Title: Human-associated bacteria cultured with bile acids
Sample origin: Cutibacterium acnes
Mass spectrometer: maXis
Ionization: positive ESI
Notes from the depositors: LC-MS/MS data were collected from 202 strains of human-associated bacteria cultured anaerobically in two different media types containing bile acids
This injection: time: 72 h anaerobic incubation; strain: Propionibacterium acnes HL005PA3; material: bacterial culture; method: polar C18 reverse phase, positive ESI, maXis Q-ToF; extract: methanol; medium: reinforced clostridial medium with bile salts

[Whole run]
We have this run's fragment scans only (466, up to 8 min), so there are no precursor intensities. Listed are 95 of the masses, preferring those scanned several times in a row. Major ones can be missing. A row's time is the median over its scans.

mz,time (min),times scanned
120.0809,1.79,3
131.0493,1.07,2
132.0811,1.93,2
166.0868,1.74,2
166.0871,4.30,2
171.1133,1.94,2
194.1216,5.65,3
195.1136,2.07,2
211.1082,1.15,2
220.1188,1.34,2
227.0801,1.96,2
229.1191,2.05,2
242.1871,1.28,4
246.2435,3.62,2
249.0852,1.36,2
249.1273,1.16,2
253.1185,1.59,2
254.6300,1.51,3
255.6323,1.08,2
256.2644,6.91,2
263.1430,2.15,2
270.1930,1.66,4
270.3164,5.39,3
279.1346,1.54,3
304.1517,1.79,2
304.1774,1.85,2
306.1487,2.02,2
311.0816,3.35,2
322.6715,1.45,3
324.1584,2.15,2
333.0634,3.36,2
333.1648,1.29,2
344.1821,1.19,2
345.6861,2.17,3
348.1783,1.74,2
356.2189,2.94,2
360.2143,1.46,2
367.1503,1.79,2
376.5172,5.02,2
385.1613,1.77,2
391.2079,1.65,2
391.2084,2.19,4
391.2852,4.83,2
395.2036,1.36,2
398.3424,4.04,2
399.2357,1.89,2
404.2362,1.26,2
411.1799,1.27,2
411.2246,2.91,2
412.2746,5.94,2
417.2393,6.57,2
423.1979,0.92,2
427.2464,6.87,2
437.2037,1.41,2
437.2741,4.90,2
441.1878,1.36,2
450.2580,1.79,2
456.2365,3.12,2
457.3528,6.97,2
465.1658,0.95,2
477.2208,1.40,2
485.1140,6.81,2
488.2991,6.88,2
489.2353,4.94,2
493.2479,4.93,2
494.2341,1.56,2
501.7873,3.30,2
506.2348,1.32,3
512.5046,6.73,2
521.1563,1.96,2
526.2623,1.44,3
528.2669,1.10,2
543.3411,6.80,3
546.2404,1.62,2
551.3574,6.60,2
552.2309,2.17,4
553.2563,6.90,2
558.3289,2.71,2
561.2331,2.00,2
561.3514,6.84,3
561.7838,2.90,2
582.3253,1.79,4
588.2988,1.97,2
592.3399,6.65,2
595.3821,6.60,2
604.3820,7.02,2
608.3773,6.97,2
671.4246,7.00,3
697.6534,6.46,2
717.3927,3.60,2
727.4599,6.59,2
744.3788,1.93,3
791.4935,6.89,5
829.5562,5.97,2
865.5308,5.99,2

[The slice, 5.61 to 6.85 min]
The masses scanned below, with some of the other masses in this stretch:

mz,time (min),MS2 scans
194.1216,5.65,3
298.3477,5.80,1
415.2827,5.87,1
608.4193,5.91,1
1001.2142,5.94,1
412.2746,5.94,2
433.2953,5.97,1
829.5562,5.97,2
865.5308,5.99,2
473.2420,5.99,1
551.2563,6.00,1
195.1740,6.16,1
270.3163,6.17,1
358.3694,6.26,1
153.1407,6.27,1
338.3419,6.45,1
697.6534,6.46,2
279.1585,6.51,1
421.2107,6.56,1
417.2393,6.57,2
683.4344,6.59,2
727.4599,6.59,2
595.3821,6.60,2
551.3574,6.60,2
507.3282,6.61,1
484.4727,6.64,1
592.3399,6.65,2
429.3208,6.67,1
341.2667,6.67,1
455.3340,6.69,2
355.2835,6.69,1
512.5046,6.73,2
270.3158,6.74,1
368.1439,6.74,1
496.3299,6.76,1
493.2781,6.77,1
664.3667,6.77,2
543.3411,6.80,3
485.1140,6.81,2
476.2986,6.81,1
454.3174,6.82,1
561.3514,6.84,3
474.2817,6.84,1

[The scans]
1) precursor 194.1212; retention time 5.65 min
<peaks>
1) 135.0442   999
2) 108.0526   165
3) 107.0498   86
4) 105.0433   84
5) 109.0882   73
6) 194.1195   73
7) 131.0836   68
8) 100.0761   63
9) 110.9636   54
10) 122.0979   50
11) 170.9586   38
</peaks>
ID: No confident formula. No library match.

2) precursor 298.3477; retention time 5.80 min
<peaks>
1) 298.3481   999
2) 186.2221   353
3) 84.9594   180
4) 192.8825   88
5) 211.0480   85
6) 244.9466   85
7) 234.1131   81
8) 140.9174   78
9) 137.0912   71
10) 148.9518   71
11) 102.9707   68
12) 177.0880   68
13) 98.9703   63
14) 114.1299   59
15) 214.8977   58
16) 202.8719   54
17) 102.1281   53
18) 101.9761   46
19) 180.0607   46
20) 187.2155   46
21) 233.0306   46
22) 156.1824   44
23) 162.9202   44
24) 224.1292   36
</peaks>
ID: Ion formula probably C20H44N+.

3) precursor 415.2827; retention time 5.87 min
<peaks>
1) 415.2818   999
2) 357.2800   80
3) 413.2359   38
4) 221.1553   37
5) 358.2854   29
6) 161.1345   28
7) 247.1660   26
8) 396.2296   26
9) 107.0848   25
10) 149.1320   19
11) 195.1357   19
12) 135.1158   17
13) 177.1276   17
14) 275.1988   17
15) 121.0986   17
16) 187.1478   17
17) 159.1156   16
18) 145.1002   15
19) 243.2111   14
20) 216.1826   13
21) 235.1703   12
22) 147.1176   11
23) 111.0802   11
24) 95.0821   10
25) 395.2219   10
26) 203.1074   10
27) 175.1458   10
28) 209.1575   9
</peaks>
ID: C24H40NaO4+; most likely C24H40O4 as [M+Na]+. No structure assigned. Class: Steroids and steroid derivatives.
Annotated peaks: 415.2818 C24H40NaO4+ precursor | 357.2800 C24H37O2+ | 275.1988 C16H28NaO2+ loss of C8H12O2 | 247.1660 C14H24NaO2+ loss of C10H16O2 | 243.2111 C18H27+ loss of C6H13NaO4 | 235.1703 C15H23O2+ loss of C9H17NaO2 | 203.1074 C13H15O2+ | 195.1357 C10H20NaO2+ | 187.1478 C14H19+ | 177.1276 C12H17O+ | 149.1320 C11H17+ | 147.1176 C11H15+ | 111.0802 C7H11O+ | 107.0848 C8H11+
Chance of each structure for C24H40O4 [M+Na]+: Deoxycholic acid, CC(CCC(=O)O)C1CCC2C3CCC4CC(O)CCC4(C)C3CC(O)C12C, p=8% | ChenoDeoxyCholic acid, CC(CCC(=O)O)C1CCC2C3C(O)CC4CC(O)CCC4(C)C3CCC12C, p=5% | 1beta,3alpha-Dihydroxy-5beta-cholan-24-oic Acid, CC(CCC(=O)O)C1CCC2C3CCC4CC(O)CC(O)C4(C)C3CCC12C, p=4% | CC(CCC(=O)O)C1CC(O)C2C3CCC4CC(O)CCC4(C)C3CCC12C, p=4% | Hyodeoxycholic acid, CC(CCC(=O)O)C1CCC2C3CC(O)C4CC(O)CCC4(C)C3CCC12C, p=3% | something else, p=76%

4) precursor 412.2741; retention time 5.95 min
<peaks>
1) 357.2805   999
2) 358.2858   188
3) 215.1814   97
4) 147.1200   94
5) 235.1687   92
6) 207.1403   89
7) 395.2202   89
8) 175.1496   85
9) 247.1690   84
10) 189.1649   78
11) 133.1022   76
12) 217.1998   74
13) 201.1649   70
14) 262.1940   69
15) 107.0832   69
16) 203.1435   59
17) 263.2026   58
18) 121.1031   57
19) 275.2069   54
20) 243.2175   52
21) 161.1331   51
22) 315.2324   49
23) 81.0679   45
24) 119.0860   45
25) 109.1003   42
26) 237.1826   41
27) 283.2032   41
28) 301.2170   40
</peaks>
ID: Small ions: 161.1331 C12H17+, 133.1022 C10H13+. No confident formula. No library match.

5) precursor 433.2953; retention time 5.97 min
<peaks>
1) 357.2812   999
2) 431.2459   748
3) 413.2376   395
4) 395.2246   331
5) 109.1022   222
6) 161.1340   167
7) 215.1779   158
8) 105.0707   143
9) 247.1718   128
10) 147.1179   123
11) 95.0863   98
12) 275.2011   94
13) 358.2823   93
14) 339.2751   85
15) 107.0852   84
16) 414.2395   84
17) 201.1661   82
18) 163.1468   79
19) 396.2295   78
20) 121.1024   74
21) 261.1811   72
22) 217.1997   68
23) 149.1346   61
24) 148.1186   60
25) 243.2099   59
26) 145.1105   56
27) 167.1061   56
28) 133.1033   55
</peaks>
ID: Ion formula probably C26H41O5+.

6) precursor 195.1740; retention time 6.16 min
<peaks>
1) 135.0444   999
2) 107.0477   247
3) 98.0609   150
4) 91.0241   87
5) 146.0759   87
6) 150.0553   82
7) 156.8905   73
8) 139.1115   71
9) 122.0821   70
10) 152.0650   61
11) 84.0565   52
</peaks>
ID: Ion formula C13H23O+; adduct and structure open. A better scan would help confirm this. Much of the strong signal is not assigned to this ion.

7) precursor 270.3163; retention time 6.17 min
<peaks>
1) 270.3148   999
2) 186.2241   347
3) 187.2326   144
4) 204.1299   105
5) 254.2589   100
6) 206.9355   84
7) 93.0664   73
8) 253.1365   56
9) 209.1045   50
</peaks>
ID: Ion formula probably C18H40N+.

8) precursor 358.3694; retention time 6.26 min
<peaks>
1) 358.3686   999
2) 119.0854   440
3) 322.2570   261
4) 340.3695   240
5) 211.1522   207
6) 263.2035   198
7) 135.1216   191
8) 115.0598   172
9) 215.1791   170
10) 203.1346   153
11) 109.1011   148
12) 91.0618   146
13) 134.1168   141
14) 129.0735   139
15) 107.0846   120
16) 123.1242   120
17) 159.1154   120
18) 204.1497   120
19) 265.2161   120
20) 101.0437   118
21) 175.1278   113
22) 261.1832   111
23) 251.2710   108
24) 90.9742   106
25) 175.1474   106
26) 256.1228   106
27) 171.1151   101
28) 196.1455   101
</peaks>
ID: Ion formula probably C22H48NO2+. A better scan would help confirm this.

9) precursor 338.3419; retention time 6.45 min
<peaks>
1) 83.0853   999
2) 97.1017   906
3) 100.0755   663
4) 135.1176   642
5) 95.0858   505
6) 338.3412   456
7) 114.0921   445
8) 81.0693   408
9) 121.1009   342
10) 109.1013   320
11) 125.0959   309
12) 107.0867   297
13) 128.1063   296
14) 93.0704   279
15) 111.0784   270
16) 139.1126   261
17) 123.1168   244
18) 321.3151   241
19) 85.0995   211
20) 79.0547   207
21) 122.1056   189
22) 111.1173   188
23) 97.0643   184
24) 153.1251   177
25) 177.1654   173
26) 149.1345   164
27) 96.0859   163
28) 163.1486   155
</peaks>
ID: C22H44NO+; most likely C22H43NO as [M+H]+. No structure assigned. Class: Fatty Acyls.
Annotated peaks: 338.3412 C22H44NO+ precursor | 321.3151 C22H41O+ loss of NH3 | 163.1486 C12H19+ | 139.1126 C9H15O+ loss of C13H29N | 135.1176 C10H15+ | 128.1063 C7H14NO+ | 125.0959 C8H13O+ | 123.1168 C9H15+ | 121.1009 C9H13+ | 114.0921 C6H12NO+ | 111.1173 C8H15+ | 109.1013 C8H13+ | 107.0867 C8H11+ | 100.0755 C5H10NO+ | 97.1017 C7H13+ | 97.0643 C6H9O+ | 95.0858 C7H11+ | 93.0704 C7H9+ | 83.0853 C6H11+ | 81.0693 C6H9+ | 79.0547 C6H7+

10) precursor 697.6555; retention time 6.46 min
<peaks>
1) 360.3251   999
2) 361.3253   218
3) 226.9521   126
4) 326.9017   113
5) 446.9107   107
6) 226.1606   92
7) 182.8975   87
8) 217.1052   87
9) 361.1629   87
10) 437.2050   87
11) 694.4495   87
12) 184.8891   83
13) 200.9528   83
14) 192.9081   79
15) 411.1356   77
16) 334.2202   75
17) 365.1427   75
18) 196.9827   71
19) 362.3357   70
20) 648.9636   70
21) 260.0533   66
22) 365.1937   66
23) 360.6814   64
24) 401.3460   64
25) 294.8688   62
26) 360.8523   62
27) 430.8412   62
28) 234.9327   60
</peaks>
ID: Comes out with scan 9, and together they fit one molecule, C22H43NO, as [M+H]+ there and [2M+Na]+ here. The ion is then C44H86N2NaO2+.

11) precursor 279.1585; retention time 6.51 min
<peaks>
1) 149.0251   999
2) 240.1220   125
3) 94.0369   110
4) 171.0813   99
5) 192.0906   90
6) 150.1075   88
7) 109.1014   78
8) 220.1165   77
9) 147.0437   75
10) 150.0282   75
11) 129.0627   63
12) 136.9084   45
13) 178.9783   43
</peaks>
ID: C16H23O4+; most likely C16H22O4 as [M+H]+. No structure assigned. Much of the strong signal is not assigned to this ion.

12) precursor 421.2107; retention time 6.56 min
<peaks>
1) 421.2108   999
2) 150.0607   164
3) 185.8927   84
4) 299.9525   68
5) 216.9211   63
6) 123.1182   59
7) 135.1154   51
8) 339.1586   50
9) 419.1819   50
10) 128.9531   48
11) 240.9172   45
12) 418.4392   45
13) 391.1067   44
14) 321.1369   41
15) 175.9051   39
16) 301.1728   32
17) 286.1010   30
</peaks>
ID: Ion formula probably C23H30N2NaO4+. A better scan would help confirm this.

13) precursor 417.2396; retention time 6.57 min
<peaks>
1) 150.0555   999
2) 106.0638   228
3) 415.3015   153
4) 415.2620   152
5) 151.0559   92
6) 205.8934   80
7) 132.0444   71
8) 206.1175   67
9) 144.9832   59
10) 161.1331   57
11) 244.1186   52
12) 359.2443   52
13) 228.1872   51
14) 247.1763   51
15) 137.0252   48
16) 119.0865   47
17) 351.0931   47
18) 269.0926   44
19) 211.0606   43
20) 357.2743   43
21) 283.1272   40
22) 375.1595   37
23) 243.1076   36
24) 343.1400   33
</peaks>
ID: Ion formula probably C23H33N2O5+. A better scan would help confirm this.
Annotated peaks: 244.1186 C11H18NO5+ loss of C12H15N | 211.0606 C10H11O5+ | 206.1175 C12H16NO2+ | 161.1331 C12H17+ | 150.0555 C8H8NO2+ | 132.0444 C8H6NO+ | 119.0865 C9H11+

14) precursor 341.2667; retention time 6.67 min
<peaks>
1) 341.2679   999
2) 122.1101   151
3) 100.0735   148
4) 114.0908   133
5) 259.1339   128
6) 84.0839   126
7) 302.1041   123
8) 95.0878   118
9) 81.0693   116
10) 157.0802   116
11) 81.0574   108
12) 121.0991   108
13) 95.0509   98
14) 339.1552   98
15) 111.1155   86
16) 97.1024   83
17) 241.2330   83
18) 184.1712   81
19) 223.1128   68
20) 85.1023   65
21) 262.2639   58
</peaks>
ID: Ion formula probably C20H37O4+. A better scan would help confirm this.

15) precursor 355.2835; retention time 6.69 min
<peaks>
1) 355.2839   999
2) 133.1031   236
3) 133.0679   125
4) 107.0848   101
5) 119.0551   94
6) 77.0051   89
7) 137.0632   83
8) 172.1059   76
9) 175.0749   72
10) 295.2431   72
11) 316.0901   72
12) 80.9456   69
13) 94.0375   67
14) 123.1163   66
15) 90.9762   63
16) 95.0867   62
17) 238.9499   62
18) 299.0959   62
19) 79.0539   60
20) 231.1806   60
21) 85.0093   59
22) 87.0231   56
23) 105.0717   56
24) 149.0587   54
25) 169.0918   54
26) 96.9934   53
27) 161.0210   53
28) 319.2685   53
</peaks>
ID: Ion formula probably C21H39O4+.

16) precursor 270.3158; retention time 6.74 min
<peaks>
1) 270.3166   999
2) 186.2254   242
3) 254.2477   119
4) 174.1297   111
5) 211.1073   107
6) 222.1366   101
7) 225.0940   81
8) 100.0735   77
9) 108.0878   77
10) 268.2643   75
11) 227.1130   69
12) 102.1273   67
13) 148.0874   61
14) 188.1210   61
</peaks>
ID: Ion formula C18H40N+; adduct and structure open.

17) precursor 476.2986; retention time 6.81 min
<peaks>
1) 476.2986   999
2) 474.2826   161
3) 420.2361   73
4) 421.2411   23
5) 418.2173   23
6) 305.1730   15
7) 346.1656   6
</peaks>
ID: Ion formula probably C25H43NNaO6+. A better scan would help confirm this.

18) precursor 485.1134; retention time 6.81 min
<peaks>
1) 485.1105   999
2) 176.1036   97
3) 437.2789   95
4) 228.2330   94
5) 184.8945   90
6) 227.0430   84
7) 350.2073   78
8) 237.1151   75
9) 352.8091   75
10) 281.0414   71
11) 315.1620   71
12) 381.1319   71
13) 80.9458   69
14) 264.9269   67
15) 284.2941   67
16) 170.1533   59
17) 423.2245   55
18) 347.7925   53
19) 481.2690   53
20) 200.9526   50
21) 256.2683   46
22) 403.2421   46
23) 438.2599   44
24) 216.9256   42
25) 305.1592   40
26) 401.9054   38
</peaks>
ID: Ion formula probably C23H21F3N2NaO3S+. This ion alone may not settle the call.

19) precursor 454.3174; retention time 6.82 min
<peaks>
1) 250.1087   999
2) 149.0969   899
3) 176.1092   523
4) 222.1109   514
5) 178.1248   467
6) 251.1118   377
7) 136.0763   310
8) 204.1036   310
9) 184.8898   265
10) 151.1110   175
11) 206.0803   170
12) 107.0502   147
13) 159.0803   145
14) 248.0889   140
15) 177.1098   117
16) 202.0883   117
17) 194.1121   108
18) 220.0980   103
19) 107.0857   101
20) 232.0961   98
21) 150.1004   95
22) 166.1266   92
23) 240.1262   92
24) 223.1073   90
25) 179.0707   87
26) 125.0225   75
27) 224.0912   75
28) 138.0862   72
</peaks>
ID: Ion formula probably C25H44NO6+. This ion alone may not settle the call. Much of the strong signal is not assigned to this ion.

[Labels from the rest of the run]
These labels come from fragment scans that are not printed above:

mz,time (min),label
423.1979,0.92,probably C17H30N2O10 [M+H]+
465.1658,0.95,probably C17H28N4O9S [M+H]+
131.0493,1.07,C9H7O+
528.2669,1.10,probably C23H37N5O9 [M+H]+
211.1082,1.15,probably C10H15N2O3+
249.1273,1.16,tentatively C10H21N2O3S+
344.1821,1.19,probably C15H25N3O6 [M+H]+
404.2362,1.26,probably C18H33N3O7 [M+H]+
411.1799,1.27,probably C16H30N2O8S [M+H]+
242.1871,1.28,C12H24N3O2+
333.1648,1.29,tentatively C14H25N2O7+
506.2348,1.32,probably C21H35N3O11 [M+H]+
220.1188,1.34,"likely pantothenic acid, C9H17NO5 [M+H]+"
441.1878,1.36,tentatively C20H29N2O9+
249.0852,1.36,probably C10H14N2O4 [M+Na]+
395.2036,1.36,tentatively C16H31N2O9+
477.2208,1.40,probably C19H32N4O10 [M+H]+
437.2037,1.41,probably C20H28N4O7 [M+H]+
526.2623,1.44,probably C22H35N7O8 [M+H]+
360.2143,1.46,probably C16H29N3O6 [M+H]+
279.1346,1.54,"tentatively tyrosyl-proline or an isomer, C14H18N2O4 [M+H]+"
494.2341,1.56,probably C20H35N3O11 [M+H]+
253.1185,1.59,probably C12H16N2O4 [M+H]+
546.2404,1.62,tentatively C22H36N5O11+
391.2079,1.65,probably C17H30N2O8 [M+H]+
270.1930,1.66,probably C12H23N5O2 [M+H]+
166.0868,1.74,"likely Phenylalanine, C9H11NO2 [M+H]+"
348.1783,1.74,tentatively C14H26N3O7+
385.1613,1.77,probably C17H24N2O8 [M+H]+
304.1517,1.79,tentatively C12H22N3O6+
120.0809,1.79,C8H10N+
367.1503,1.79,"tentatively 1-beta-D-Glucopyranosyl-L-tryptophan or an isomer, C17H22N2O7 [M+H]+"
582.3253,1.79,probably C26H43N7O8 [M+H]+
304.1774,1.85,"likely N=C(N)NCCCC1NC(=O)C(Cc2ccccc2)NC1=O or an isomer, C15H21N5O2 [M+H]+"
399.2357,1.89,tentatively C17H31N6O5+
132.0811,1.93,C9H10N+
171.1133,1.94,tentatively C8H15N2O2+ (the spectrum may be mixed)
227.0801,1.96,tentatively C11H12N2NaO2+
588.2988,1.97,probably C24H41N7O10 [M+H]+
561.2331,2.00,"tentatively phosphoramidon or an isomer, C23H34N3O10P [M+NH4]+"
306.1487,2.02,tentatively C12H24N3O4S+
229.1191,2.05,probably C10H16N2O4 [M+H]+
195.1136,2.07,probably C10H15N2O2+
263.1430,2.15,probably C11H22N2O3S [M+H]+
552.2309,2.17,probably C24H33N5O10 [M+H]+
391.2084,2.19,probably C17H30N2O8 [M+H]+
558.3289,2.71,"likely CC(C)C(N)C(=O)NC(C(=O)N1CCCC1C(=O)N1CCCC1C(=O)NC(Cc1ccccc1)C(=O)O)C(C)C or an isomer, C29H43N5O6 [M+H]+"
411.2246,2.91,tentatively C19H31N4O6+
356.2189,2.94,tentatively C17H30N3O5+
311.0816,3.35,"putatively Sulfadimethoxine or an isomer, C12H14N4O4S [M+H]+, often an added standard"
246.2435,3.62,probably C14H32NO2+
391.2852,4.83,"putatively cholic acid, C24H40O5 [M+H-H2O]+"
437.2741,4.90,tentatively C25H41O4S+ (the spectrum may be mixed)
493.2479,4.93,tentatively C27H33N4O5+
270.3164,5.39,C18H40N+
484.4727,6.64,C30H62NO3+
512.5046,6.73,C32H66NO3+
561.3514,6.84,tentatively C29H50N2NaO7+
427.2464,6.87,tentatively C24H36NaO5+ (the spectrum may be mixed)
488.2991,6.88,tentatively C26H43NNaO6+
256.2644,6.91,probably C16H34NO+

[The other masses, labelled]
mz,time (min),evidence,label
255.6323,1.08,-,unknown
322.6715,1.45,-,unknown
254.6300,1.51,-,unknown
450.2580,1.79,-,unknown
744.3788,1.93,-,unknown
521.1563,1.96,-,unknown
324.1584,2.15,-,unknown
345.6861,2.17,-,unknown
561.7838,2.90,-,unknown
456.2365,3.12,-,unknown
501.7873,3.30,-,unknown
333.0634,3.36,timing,"probably [M+Na]+ of the molecule that gives 311.0816 (putatively Sulfadimethoxine or an isomer), often an added standard"
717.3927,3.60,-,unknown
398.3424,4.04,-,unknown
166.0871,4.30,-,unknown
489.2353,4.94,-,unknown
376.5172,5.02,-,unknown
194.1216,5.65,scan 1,unknown
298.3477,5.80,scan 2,tentatively C20H44N+
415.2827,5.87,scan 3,probably C24H40O4 [M+Na]+
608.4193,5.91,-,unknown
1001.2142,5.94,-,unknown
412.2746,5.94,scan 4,unknown
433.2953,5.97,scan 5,tentatively C26H41O5+
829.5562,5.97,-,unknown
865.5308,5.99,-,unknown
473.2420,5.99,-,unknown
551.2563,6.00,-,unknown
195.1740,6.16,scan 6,probably C13H23O+ (the spectrum may be mixed)
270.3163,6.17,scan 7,tentatively C18H40N+
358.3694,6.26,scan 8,tentatively C22H48NO2+
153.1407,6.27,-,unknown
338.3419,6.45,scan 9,probably C22H43NO [M+H]+
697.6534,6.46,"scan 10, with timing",probably [2M+Na]+ of the molecule that gives 338.3419 (C22H43NO)
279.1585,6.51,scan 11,probably C16H22O4 [M+H]+ (the spectrum may be mixed)
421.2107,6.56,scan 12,tentatively C23H30N2NaO4+
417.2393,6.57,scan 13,tentatively C23H33N2O5+
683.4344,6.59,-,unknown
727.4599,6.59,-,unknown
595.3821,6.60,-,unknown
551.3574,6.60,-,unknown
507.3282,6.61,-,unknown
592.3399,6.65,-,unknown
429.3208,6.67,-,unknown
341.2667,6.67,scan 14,tentatively C20H37O4+
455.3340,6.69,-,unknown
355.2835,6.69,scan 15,tentatively C21H39O4+
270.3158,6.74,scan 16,probably C18H40N+
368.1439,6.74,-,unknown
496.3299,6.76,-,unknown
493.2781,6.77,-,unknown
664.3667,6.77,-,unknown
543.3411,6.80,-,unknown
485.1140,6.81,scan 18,tentatively C23H21F3N2NaO3S+
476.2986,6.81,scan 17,tentatively C25H43NNaO6+
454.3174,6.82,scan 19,tentatively C25H44NO6+ (the spectrum may be mixed)
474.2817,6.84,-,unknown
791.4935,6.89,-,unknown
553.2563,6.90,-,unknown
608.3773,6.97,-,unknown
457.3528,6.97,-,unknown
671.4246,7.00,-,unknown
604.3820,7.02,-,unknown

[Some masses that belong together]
- At 3.35 min, 2 masses probably come from one molecule, putatively Sulfadimethoxine or an isomer (C12H14N4O4S), often an added standard: 311.0816 [M+H]+ and 333.0634 [M+Na]+.
- At 6.45 min, 2 masses probably come from one molecule, C22H43NO: 338.3419 [M+H]+ and 697.6534 [2M+Na]+.